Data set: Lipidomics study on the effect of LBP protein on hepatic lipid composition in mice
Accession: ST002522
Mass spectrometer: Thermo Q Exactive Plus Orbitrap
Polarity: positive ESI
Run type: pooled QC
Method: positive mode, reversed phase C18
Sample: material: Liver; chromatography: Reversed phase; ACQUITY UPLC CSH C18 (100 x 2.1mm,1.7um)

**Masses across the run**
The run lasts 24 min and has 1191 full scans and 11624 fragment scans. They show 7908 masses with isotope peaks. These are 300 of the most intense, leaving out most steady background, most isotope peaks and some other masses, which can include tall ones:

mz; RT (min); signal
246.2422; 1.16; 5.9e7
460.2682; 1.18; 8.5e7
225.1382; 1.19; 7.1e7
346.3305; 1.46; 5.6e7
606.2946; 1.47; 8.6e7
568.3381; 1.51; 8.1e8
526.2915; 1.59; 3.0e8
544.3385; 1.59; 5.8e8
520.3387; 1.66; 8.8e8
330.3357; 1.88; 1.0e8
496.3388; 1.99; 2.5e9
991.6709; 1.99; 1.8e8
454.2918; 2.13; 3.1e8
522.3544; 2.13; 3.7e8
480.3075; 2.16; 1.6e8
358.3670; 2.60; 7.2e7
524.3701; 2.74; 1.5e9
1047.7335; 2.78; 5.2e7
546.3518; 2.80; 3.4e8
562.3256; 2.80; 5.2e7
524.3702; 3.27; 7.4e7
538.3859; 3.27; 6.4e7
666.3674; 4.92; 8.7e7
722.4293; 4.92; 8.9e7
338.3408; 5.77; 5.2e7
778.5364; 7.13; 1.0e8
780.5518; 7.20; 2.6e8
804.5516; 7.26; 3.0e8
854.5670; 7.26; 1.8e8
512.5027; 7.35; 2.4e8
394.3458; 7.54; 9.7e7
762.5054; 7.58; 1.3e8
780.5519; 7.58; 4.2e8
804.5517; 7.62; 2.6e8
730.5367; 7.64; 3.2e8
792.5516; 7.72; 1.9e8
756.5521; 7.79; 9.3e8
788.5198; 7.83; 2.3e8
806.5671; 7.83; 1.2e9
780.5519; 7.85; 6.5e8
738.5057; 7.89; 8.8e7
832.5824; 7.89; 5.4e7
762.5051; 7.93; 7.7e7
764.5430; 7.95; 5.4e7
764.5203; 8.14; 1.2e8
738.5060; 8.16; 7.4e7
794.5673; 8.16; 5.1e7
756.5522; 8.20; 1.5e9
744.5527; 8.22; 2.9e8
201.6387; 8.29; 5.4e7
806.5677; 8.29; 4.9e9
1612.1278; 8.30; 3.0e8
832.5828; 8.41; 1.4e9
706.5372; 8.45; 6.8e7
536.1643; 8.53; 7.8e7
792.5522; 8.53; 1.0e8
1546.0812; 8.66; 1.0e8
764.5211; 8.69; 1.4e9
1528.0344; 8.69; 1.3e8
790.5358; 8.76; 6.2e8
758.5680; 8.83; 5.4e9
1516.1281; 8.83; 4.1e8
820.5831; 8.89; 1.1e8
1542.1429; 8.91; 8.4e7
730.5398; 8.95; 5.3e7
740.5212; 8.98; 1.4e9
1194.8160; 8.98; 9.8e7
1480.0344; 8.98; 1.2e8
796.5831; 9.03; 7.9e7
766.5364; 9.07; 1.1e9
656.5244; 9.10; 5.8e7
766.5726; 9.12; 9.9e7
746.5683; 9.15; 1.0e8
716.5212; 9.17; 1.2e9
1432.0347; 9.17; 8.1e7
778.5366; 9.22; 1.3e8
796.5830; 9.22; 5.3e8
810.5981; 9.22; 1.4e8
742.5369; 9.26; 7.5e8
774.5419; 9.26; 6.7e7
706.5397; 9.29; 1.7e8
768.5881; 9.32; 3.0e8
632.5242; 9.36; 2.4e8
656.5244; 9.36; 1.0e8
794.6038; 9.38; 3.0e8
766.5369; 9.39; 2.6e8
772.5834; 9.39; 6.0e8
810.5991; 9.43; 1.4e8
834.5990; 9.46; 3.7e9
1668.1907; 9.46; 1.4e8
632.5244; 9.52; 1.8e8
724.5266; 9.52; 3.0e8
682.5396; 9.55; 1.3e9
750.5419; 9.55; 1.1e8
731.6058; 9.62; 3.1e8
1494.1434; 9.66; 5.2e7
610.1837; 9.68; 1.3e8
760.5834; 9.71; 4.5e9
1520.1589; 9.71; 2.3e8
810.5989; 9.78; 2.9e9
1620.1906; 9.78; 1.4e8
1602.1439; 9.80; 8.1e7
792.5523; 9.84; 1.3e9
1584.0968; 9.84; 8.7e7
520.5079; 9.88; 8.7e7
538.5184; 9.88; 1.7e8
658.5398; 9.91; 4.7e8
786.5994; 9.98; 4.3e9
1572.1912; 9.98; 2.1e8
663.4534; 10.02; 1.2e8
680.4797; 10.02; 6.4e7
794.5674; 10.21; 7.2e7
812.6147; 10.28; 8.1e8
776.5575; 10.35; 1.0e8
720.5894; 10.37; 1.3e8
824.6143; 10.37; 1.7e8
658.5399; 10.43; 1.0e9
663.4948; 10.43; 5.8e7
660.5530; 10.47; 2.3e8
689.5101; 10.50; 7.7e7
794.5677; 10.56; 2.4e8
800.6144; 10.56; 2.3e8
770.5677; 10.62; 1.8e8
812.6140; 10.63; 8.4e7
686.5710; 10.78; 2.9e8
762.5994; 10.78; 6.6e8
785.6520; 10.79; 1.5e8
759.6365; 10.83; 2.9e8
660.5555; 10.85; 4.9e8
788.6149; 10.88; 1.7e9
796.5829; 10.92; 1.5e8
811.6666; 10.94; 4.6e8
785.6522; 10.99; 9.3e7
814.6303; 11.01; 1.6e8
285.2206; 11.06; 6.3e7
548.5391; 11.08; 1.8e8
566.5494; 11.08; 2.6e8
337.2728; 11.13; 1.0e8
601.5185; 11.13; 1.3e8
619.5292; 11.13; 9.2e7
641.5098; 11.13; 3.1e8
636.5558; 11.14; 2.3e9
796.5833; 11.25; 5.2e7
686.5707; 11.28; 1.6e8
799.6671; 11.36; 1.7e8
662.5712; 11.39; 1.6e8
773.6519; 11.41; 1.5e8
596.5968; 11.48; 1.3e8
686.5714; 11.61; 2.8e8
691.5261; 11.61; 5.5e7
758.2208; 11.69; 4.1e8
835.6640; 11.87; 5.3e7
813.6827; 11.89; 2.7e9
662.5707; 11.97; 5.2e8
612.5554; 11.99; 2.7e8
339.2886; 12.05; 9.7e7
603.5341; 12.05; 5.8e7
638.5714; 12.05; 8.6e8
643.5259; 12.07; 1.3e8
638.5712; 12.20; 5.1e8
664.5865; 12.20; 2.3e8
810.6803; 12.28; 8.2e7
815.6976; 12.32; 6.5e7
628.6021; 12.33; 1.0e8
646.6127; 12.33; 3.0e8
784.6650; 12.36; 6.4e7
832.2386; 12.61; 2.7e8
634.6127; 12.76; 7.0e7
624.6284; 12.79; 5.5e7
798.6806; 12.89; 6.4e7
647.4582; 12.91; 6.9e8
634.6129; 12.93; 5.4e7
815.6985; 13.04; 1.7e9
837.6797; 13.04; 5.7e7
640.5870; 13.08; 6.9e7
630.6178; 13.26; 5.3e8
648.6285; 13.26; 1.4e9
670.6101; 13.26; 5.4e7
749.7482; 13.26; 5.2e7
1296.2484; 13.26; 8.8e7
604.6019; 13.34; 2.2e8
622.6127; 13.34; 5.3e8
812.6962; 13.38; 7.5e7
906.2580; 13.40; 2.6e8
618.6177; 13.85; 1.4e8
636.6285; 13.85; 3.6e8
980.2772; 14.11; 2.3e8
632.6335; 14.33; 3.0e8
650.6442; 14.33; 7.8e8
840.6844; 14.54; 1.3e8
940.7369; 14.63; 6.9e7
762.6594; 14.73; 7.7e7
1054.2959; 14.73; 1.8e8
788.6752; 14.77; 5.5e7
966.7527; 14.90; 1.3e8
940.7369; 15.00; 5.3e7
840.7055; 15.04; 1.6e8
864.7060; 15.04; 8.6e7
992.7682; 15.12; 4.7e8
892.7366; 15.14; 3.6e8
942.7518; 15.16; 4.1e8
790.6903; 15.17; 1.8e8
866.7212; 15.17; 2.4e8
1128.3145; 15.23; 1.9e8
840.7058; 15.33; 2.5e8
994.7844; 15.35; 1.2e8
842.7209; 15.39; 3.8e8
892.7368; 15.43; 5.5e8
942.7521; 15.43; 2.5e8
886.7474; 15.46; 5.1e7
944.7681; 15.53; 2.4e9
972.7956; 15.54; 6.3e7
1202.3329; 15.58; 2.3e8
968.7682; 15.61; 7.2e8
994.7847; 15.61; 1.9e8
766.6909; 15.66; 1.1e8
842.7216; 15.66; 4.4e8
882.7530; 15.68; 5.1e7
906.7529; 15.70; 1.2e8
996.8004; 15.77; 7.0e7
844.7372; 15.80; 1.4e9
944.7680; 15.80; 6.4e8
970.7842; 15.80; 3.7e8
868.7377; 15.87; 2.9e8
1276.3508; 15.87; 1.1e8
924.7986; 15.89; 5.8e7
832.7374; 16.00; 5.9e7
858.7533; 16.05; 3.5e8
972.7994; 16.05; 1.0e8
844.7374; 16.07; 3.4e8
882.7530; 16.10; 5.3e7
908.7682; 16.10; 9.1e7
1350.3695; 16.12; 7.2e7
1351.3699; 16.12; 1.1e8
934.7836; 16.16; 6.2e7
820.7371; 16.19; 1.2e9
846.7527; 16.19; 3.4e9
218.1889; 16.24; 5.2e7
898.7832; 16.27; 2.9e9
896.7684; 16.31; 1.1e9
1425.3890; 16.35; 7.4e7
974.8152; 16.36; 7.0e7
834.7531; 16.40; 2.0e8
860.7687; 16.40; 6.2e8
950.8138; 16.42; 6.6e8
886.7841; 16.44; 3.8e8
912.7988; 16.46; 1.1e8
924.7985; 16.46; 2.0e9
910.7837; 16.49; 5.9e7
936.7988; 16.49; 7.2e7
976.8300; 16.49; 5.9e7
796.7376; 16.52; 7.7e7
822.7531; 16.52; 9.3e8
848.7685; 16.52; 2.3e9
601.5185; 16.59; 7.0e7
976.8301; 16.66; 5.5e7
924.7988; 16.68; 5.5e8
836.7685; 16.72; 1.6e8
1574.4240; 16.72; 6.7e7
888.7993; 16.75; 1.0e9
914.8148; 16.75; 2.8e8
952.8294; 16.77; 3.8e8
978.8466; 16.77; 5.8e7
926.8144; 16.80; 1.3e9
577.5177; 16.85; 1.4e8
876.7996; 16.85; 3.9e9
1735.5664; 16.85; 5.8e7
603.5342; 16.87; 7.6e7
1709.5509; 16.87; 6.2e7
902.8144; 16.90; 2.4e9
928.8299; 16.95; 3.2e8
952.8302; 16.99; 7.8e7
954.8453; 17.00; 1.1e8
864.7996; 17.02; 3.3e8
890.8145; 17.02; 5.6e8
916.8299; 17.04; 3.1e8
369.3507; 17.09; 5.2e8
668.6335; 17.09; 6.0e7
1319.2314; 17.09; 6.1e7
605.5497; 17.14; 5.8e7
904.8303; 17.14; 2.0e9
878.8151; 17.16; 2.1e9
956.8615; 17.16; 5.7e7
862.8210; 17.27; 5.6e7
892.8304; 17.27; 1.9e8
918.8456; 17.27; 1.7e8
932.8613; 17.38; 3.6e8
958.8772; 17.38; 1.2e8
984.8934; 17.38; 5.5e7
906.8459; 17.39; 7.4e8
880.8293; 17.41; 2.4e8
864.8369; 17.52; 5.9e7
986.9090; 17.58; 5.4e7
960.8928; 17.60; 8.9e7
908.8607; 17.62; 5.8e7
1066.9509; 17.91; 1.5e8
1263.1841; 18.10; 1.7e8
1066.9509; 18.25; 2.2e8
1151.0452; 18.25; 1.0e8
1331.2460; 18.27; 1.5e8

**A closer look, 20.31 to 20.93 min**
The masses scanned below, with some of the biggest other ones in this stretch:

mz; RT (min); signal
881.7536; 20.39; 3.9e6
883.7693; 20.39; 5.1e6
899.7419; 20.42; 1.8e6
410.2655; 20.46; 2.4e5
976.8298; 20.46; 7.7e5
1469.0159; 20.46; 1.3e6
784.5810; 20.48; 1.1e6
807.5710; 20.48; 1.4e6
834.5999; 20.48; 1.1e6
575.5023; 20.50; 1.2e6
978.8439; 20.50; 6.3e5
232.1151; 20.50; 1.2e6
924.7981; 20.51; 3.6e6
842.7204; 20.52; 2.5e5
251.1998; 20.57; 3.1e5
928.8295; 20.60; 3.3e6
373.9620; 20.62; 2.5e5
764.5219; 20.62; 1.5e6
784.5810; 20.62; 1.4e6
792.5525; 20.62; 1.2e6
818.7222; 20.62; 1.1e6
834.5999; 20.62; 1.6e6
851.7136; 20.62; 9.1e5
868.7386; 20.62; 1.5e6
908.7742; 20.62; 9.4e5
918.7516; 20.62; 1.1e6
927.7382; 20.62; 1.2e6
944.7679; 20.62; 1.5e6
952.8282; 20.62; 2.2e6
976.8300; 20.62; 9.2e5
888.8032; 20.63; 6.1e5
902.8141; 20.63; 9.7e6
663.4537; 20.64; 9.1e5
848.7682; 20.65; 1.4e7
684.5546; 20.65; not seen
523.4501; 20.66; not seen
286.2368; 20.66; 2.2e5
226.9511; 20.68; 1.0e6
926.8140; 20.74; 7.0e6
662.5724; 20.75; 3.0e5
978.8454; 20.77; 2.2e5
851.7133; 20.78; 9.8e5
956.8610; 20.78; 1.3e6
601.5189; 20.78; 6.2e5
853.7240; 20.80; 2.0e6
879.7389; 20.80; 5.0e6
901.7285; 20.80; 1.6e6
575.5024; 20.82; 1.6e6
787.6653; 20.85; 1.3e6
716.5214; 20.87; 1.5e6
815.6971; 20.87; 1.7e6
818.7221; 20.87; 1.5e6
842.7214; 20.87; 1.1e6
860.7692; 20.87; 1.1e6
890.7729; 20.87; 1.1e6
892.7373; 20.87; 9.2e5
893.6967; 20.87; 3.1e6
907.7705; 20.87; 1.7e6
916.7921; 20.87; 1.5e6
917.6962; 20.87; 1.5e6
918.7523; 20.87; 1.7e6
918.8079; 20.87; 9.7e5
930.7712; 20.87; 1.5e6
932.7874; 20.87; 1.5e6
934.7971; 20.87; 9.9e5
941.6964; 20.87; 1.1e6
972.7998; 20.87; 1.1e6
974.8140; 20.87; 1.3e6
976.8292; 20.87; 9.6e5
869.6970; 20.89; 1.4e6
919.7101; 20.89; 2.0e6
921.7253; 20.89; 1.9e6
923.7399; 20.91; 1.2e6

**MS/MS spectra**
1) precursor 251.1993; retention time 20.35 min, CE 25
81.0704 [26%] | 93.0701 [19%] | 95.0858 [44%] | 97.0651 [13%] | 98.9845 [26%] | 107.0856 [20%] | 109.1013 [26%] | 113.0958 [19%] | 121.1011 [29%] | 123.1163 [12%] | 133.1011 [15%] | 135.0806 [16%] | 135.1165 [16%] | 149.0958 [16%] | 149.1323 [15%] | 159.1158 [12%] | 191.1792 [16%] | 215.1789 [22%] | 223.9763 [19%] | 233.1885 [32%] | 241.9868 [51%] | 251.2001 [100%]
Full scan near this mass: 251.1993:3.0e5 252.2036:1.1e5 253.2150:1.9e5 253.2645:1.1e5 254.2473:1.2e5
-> The ion is C16H27O2+.
Annotated peaks:
- 251.2001: precursor
- 215.1789: C16H23+ (2 H2O lost)
- 191.1792: C14H23+ (C2H4O2 lost)
- 149.1323: C11H17+
- 149.0958: C10H13O+
- 135.1165: C10H15+
- 135.0806: C9H11O+
- 133.1011: C10H13+
- 123.1163: C9H15+
- 121.1011: C9H13+
- 113.0958: C7H13O+
- 109.1013: C8H13+
- 107.0856: C8H11+
- 97.0651: C6H9O+
- 95.0858: C7H11+
- 93.0701: C7H9+
- 81.0704: C6H9+

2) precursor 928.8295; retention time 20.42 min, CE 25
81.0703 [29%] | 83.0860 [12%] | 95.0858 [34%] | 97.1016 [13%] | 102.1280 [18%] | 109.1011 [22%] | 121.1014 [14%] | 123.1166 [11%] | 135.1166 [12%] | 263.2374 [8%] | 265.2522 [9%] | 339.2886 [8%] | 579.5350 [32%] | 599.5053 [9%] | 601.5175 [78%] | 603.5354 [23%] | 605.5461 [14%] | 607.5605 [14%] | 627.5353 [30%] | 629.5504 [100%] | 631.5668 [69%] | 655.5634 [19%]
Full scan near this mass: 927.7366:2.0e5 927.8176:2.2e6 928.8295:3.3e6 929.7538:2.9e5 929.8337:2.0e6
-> The ion is C59H110NO6+. Class: Glycerolipids.
Annotated peaks:
- 631.5668: C41H75O4+
- 629.5504: C41H73O4+
- 627.5353: C41H71O4+
- 603.5354: C39H71O4+
- 599.5053: C39H67O4+
- 579.5350: C37H71O4+
- 339.2886: C21H39O3+
- 265.2522: C18H33O+
- 263.2374: C18H31O+
- 135.1166: C10H15+
- 123.1166: C9H15+
- 121.1014: C9H13+
- 109.1011: C8H13+
- 97.1016: C7H13+
- 95.0858: C7H11+
- 83.0860: C6H11+
- 81.0703: C6H9+

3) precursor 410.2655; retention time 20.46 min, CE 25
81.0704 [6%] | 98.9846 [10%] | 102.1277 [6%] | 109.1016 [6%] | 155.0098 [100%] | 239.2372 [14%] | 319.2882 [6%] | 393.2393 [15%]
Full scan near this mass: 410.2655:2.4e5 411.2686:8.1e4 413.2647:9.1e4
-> By mass alone: 109.1016 C8H13+, 102.1277 C6H16N+, 81.0704 C6H9+. Formula: undetermined. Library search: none.

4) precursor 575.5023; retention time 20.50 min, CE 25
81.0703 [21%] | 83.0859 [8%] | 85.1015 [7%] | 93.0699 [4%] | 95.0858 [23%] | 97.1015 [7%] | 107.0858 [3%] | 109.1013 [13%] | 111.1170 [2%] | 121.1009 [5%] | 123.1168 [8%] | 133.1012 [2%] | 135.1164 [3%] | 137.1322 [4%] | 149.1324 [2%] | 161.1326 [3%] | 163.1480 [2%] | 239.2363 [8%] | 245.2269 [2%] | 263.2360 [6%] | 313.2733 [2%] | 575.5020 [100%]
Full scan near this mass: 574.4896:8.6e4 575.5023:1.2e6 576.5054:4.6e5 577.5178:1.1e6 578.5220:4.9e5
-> C37H67O4+; most likely C37H68O5 as [M+H-H2O]+. No structure assigned. Class: Glycerolipids.
Annotated peaks:
- 575.5020: precursor
- 313.2733: C19H37O3+
- 245.2269: C18H29+
- 163.1480: C12H19+
- 161.1326: C12H17+
- 149.1324: C11H17+
- 137.1322: C10H17+
- 135.1164: C10H15+
- 133.1012: C10H13+
- 123.1168: C9H15+
- 121.1009: C9H13+
- 111.1170: C8H15+
- 109.1013: C8H13+
- 107.0858: C8H11+
- 97.1015: C7H13+
- 95.0858: C7H11+
- 93.0699: C7H9+
- 85.1015: C6H13+
- 83.0859: C6H11+
- 81.0703: C6H9+

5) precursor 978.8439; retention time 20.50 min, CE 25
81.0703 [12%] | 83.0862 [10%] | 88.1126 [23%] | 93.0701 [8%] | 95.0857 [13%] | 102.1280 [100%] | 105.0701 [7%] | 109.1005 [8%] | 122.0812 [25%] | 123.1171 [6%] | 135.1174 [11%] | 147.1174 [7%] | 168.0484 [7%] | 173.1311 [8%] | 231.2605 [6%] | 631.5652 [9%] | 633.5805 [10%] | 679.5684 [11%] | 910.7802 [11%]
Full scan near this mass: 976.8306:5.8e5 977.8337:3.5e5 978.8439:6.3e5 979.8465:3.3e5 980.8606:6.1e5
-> Tentative composition C61H113NNaO6+. Another ion of the same compound would help confirm this.
Annotated peaks:
- 147.1174: C11H15+
- 135.1174: C10H15+
- 123.1171: C9H15+
- 122.0812: C4H12NO3+
- 109.1005: C8H13+
- 105.0701: C8H9+
- 102.1280: C6H16N+
- 95.0857: C7H11+
- 93.0701: C7H9+
- 88.1126: C5H14N+
- 83.0862: C6H11+
- 81.0703: C6H9+

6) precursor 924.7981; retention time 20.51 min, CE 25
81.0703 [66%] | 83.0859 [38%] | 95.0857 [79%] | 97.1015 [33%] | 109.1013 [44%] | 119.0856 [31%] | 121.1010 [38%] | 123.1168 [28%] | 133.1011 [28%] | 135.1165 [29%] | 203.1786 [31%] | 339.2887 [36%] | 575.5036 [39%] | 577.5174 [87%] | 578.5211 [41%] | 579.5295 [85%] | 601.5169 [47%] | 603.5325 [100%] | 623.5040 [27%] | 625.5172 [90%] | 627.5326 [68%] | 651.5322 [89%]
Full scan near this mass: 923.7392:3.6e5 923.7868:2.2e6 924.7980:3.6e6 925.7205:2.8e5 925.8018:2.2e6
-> Lipid: TG 56:6 (C59H102O6, [M+NH4]+).
Annotated peaks:
- 623.5040: C41H67O4+
- 575.5036: C37H67O4+
- 339.2887: C21H39O3+
- 135.1165: C10H15+
- 133.1011: C10H13+
- 123.1168: C9H15+
- 121.1010: C9H13+
- 119.0856: C9H11+
- 109.1013: C8H13+
- 97.1015: C7H13+
- 95.0857: C7H11+
- 83.0859: C6H11+
- 81.0703: C6H9+

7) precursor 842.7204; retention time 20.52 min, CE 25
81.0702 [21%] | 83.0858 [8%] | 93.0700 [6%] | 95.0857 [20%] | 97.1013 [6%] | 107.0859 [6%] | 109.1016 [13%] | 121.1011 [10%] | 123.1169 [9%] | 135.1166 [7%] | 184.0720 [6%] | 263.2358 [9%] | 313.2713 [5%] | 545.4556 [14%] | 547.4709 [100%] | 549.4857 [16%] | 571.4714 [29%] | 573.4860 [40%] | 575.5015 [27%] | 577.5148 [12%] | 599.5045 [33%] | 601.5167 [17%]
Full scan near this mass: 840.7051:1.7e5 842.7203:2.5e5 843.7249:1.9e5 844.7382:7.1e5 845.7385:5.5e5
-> C53H96NO6+; most likely C53H92O6 as [M+NH4]+. No structure assigned. Class: Glycerolipids.
Annotated peaks:
- 599.5045: C39H67O4+
- 571.4714: C37H63O4+
- 547.4709: C35H63O4+
- 545.4556: C35H61O4+
- 135.1166: C10H15+
- 123.1169: C9H15+
- 121.1011: C9H13+
- 109.1016: C8H13+
- 107.0859: C8H11+
- 97.1013: C7H13+
- 95.0857: C7H11+
- 93.0700: C7H9+
- 83.0858: C6H11+
- 81.0702: C6H9+

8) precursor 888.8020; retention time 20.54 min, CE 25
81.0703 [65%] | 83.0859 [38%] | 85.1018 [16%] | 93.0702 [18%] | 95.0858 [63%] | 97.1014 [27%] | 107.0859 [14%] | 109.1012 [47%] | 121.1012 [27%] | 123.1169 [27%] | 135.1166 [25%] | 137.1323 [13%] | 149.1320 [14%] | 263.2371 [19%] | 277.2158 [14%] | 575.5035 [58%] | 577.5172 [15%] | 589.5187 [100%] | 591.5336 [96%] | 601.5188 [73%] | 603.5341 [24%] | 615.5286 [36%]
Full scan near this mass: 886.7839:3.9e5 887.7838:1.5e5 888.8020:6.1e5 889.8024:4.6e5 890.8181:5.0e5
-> The ion is C56H106NO6+. Class: Glycerolipids.
Annotated peaks:
- 603.5341: C39H71O4+
- 601.5188: C39H69O4+
- 591.5336: C38H71O4+
- 589.5187: C38H69O4+
- 575.5035: C37H67O4+
- 277.2158: C18H29O2+
- 263.2371: C18H31O+
- 149.1320: C11H17+
- 137.1323: C10H17+
- 135.1166: C10H15+
- 123.1169: C9H15+
- 121.1012: C9H13+
- 109.1012: C8H13+
- 107.0859: C8H11+
- 97.1014: C7H13+
- 95.0858: C7H11+
- 93.0702: C7H9+
- 85.1018: C6H13+
- 83.0859: C6H11+
- 81.0703: C6H9+

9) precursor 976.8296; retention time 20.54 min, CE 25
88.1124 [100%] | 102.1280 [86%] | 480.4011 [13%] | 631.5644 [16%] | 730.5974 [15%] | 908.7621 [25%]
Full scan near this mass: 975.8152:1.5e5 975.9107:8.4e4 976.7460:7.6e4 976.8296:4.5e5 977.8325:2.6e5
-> Tentative composition C63H110NO6+. Class: Glycerolipids.
Annotated peaks:
- 908.7621: C62H100O4+•
- 730.5974: C45H80NO6+

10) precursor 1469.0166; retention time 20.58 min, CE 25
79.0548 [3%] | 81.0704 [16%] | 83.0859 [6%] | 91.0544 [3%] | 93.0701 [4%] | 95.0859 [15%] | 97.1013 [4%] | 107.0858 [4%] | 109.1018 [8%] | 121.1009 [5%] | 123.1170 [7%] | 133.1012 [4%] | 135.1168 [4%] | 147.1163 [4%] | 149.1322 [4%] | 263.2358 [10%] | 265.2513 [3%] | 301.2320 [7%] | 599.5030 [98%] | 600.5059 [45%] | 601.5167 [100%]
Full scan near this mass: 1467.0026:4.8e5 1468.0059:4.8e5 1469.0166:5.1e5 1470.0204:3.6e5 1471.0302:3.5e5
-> The ion is C81H148NO17P2+. Some main peaks are unassigned, so the spectrum may be mixed.

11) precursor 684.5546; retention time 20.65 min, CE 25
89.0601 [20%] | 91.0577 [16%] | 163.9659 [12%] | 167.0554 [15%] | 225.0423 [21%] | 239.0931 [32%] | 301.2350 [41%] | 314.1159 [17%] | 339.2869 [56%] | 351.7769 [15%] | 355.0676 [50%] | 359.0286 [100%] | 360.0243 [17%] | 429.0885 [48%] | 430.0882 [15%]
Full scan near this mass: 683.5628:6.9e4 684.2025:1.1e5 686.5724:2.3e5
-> Likely siloxane background ion.

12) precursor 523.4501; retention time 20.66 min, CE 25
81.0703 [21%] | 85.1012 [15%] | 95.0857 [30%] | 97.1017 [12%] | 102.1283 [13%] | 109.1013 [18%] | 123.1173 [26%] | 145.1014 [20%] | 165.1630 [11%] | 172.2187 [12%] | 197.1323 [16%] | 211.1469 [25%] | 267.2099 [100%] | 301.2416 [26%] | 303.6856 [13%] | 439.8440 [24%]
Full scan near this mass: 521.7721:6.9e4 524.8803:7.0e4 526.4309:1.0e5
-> The ion is C36H59O2+. This scan alone may not settle the call.

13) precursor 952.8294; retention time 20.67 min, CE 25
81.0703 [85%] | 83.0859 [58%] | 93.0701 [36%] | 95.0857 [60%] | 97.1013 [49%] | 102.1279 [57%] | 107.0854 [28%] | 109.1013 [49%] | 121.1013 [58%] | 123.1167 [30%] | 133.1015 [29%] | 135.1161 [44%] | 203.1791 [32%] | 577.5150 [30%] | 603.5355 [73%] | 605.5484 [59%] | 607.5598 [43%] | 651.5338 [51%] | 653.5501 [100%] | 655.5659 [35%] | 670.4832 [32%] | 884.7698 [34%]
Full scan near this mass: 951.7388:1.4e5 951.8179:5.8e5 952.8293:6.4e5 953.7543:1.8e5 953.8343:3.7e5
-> Tentative composition C61H110NO6+. Class: Glycerolipids.
Annotated peaks:
- 884.7698: C56H102NO6+ (C5H8 lost)
- 655.5659: C43H75O4+
- 653.5501: C43H73O4+
- 651.5338: C43H71O4+
- 603.5355: C39H71O4+
- 203.1791: C15H23+
- 133.1015: C10H13+
- 123.1167: C9H15+
- 121.1013: C9H13+
- 109.1013: C8H13+
- 107.0854: C8H11+
- 97.1013: C7H13+
- 95.0857: C7H11+
- 93.0701: C7H9+
- 83.0859: C6H11+
- 81.0703: C6H9+

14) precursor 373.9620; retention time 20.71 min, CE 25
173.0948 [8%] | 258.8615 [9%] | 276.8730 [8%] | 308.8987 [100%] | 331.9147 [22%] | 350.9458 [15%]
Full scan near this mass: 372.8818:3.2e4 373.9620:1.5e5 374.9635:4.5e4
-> Likely inorganic or metal-containing ion.

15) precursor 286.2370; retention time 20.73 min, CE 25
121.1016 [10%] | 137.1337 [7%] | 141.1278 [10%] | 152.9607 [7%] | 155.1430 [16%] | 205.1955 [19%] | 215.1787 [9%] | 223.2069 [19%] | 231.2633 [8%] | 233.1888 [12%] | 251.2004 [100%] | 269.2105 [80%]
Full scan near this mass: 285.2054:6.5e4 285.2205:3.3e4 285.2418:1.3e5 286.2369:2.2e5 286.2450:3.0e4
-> C16H32NO3+; most likely C16H28O3 as [M+NH4]+. No structure assigned.
Annotated peaks:
- 269.2105: C16H29O3+ (NH3 lost)
- 251.2004: C16H27O2+ (H2O + NH3 lost)
- 223.2069: C15H27O+ (CH5NO2 lost)
- 205.1955: C15H25+
- 155.1430: C10H19O+
- 141.1278: C9H17O+
- 137.1337: C10H17+
- 121.1016: C9H13+

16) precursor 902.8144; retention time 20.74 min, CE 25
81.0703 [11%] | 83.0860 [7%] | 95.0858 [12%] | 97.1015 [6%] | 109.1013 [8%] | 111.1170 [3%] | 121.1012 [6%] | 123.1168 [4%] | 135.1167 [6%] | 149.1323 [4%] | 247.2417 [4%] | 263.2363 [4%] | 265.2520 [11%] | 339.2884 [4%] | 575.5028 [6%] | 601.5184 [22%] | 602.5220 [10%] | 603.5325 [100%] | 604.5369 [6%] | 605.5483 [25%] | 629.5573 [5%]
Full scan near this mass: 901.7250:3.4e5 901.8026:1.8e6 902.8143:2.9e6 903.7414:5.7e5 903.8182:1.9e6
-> Lipid: TG 54:3 (C57H104O6, [M+NH4]+).
Annotated peaks:
- 601.5184: C39H69O4+
- 575.5028: C37H67O4+
- 265.2520: C18H33O+
- 135.1167: C10H15+
- 123.1168: C9H15+
- 121.1012: C9H13+
- 109.1013: C8H13+
- 97.1015: C7H13+
- 95.0858: C7H11+
- 83.0860: C6H11+
- 81.0703: C6H9+

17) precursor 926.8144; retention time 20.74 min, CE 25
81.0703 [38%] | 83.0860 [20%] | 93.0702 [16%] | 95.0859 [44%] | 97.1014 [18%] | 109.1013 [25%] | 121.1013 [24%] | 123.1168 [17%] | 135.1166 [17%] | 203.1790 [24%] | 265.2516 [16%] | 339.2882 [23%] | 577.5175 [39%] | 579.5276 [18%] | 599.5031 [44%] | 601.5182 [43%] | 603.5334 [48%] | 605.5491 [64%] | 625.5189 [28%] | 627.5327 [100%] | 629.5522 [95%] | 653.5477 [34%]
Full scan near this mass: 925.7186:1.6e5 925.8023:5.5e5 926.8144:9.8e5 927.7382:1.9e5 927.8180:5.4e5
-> Level 3: TG 56:5 | C59H104O6 | [M+NH4]+.
Annotated peaks:
- 629.5522: C41H73O4+
- 625.5189: C41H69O4+
- 605.5491: C39H73O4+
- 603.5334: C39H71O4+
- 601.5182: C39H69O4+
- 599.5031: C39H67O4+
- 203.1790: C15H23+
- 135.1166: C10H15+
- 123.1168: C9H15+
- 121.1013: C9H13+
- 109.1013: C8H13+
- 97.1014: C7H13+
- 95.0859: C7H11+
- 93.0702: C7H9+
- 83.0860: C6H11+
- 81.0703: C6H9+

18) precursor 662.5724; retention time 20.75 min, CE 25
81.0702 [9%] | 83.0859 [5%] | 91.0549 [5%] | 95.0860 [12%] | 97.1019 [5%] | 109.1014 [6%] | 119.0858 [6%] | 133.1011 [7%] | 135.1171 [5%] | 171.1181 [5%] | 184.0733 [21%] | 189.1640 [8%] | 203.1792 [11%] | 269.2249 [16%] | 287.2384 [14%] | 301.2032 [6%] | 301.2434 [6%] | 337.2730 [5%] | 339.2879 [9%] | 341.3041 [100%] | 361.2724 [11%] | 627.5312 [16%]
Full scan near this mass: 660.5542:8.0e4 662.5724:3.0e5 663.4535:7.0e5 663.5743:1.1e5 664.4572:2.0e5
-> Tentative composition C41H76NO5+.

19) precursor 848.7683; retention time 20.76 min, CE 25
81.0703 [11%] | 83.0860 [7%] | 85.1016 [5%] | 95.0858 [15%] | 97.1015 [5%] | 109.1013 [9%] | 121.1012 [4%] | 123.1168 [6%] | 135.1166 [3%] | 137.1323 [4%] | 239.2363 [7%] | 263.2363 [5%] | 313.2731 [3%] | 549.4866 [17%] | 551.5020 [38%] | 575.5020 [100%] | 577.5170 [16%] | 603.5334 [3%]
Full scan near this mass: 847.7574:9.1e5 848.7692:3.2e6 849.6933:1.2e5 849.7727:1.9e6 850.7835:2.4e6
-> [M+NH4]+ of TG 50:2, C53H98O6 (rule-based lipid annotation). Only the total of carbons and double bonds is known.
Annotated peaks:
- 549.4866: C35H65O4+
- 123.1168: C9H15+
- 109.1013: C8H13+
- 97.1015: C7H13+
- 95.0858: C7H11+
- 85.1016: C6H13+
- 83.0860: C6H11+
- 81.0703: C6H9+

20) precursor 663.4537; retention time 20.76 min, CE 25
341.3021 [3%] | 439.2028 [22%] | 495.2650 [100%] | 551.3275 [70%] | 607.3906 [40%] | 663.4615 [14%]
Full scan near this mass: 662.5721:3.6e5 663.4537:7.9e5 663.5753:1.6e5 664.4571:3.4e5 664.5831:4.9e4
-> Level 2: Tris(2,4-di-tert-butylphenyl)phosphate | C42H63O4P | [M+H]+ | CC(C)(C)c1ccc(OP(=O)(Oc2ccc(C(C)(C)C)cc2C(C)(C)C)Oc2ccc(C(C)(C)C)cc2C(C)(C)C)c(C(C)(C)C)c1. Belongs to Organic acids and derivatives > Organic phosphoric acids and derivatives.
Annotated peaks:
- 663.4615: precursor
- 607.3906: C38H56O4P+ (C4H8 lost)
- 551.3275: C34H48O4P+
- 495.2650: C30H40O4P+
- 439.2028: C26H32O4P+

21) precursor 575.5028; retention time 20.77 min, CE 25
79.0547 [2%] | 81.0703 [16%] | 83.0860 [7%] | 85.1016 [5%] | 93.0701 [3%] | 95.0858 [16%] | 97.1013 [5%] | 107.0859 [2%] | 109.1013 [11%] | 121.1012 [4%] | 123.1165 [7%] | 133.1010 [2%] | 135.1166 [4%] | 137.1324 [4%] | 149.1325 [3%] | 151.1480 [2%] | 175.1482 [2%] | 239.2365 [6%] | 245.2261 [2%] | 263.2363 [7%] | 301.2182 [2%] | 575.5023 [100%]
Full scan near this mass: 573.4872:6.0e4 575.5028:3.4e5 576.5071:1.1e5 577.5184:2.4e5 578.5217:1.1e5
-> The ion is C37H67O4+. Class: Glycerolipids.
Annotated peaks:
- 575.5023: precursor
- 301.2182: C20H29O2+
- 245.2261: C18H29+
- 239.2365: C16H31O+
- 175.1482: C13H19+
- 151.1480: C11H19+
- 149.1325: C11H17+
- 137.1324: C10H17+
- 135.1166: C10H15+
- 133.1010: C10H13+
- 123.1165: C9H15+
- 121.1012: C9H13+
- 109.1013: C8H13+
- 107.0859: C8H11+
- 97.1013: C7H13+
- 95.0858: C7H11+
- 93.0701: C7H9+
- 85.1016: C6H13+
- 83.0860: C6H11+
- 81.0703: C6H9+
- 79.0547: C6H7+

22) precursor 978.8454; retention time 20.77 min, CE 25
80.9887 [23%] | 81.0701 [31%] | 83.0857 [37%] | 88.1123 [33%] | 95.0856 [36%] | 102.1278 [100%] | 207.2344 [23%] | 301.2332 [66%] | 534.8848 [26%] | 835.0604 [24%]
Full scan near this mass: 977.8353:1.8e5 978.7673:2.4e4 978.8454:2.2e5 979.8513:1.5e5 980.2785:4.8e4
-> The ion is C63H112NO6+.
Annotated peaks:
- 95.0856: C7H11+
- 83.0857: C6H11+
- 81.0701: C6H9+

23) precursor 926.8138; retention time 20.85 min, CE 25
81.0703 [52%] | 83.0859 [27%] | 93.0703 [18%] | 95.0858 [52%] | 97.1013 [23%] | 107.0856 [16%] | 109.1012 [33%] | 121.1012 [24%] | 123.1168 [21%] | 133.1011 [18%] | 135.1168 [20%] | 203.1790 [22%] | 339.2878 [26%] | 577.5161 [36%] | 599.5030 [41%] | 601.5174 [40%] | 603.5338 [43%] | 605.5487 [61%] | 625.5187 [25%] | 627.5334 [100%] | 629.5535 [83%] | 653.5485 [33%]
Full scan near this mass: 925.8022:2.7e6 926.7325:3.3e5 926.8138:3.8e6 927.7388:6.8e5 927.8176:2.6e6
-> triacylglycerol; TG 56:5; C59H104O6; [M+NH4]+.
Annotated peaks:
- 629.5535: C41H73O4+
- 627.5334: C41H71O4+
- 625.5187: C41H69O4+
- 603.5338: C39H71O4+
- 599.5030: C39H67O4+
- 203.1790: C15H23+
- 135.1168: C10H15+
- 133.1011: C10H13+
- 123.1168: C9H15+
- 121.1012: C9H13+
- 109.1012: C8H13+
- 107.0856: C8H11+
- 97.1013: C7H13+
- 95.0858: C7H11+
- 93.0703: C7H9+
- 83.0859: C6H11+
- 81.0703: C6H9+

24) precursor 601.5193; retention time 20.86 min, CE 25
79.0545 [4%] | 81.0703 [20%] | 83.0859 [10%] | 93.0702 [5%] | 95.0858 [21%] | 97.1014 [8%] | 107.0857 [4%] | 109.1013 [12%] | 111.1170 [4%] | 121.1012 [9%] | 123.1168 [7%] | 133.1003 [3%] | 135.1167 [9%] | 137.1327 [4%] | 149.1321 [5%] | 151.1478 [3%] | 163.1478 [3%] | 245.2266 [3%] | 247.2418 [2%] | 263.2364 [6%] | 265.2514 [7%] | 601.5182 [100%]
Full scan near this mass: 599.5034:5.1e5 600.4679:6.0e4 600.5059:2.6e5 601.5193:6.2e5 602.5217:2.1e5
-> C39H69O4+; most likely C39H70O5 as [M+H-H2O]+. No structure assigned. Class: Glycerolipids.
Annotated peaks:
- 601.5182: precursor
- 263.2364: C18H31O+
- 247.2418: C18H31+
- 245.2266: C18H29+
- 163.1478: C12H19+
- 151.1478: C11H19+
- 149.1321: C11H17+
- 137.1327: C10H17+
- 135.1167: C10H15+
- 123.1168: C9H15+
- 121.1012: C9H13+
- 111.1170: C8H15+
- 109.1013: C8H13+
- 107.0857: C8H11+
- 97.1014: C7H13+
- 95.0858: C7H11+
- 93.0702: C7H9+
- 83.0859: C6H11+
- 81.0703: C6H9+
- 79.0545: C6H7+

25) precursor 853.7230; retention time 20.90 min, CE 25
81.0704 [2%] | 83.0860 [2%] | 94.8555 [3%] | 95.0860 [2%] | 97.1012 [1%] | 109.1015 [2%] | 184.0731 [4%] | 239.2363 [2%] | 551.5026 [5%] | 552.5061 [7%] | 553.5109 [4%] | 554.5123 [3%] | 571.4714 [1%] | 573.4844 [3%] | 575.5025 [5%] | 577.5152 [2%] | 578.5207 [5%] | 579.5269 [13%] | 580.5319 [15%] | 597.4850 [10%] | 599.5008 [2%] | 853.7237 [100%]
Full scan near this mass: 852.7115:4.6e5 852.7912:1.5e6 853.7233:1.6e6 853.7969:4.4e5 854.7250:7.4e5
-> Tentative composition C53H98NaO6+.

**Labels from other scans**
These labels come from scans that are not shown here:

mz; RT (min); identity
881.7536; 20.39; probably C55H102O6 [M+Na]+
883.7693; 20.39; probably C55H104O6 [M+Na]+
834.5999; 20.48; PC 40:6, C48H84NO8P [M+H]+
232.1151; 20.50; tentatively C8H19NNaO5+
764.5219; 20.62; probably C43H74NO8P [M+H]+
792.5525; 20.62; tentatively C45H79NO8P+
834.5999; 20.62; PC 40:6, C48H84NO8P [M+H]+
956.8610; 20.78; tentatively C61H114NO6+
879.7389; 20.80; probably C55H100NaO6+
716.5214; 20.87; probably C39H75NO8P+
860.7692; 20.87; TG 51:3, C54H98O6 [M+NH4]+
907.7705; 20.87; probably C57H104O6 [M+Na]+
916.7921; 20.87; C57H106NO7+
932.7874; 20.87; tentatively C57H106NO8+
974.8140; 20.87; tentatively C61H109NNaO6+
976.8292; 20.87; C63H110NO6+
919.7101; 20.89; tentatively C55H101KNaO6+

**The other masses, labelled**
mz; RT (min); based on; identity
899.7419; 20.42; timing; probably [M+K]+ of the molecule that gives 883.7693 (C55H104O6)
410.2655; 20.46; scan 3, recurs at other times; unlabelled (perhaps background, or a peak's tail)
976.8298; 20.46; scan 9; tentatively C63H110NO6+
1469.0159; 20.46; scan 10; probably C81H148NO17P2+ (the spectrum may be mixed)
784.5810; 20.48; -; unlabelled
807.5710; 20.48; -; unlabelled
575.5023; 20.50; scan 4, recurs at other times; probably C37H68O5 [M+H-H2O]+ (perhaps background, or a peak's tail)
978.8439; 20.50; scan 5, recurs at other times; tentatively C61H113NNaO6+ (perhaps background, or a peak's tail)
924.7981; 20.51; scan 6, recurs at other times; TG 56:6, C59H102O6 [M+NH4]+ (perhaps background, or a peak's tail)
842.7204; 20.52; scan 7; probably C53H92O6 [M+NH4]+
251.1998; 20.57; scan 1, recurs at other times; C16H27O2+ (perhaps background, or a peak's tail)
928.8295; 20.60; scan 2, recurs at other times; C59H110NO6+ (perhaps background, or a peak's tail)
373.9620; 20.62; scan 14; probably an inorganic or metal-containing ion
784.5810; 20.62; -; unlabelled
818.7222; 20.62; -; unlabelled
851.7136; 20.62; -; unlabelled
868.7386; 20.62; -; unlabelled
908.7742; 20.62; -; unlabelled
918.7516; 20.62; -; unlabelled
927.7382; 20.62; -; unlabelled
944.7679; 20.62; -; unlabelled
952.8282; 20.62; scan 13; tentatively C61H110NO6+
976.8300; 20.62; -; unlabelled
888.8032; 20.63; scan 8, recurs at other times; C56H106NO6+ (perhaps background, or a peak's tail)
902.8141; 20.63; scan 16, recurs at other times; TG 54:3, C57H104O6 [M+NH4]+ (perhaps background, or a peak's tail)
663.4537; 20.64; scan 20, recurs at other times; putatively Tris(2,4-di-tert-butylphenyl)phosphate, C42H63O4P [M+H]+, usually a lab contaminant (perhaps background, or a peak's tail)
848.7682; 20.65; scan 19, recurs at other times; TG 50:2, C53H98O6 [M+NH4]+ (perhaps background, or a peak's tail)
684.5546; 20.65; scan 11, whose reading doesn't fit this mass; unlabelled
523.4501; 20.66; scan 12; probably C36H59O2+ (not in the survey scan, so doubtful)
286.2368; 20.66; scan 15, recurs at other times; probably C16H28O3 [M+NH4]+ (perhaps background, or a peak's tail)
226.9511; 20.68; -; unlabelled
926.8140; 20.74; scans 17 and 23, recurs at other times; TG 56:5, C59H104O6 [M+NH4]+ (perhaps background, or a peak's tail)
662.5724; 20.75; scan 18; tentatively C41H76NO5+
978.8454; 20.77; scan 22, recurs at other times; C63H112NO6+ (perhaps background, or a peak's tail)
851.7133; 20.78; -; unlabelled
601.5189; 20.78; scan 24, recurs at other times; probably C39H70O5 [M+H-H2O]+ (perhaps background, or a peak's tail)
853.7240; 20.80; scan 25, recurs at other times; tentatively C53H98NaO6+ (perhaps background, or a peak's tail)
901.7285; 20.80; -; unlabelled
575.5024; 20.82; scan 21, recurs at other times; C37H67O4+ (perhaps background, or a peak's tail)
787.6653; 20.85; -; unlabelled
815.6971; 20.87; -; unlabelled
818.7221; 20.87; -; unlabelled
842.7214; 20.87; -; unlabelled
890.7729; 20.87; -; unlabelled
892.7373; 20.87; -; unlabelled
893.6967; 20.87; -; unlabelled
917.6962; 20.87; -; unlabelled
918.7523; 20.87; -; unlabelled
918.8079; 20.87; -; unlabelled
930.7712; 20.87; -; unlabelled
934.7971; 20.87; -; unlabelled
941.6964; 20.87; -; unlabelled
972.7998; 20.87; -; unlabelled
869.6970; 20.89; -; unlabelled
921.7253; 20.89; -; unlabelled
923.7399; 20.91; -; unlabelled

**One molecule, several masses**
- At 20.39 min, 2 masses probably come from one molecule, C55H104O6: 883.7693 [M+Na]+ and 899.7419 [M+K]+.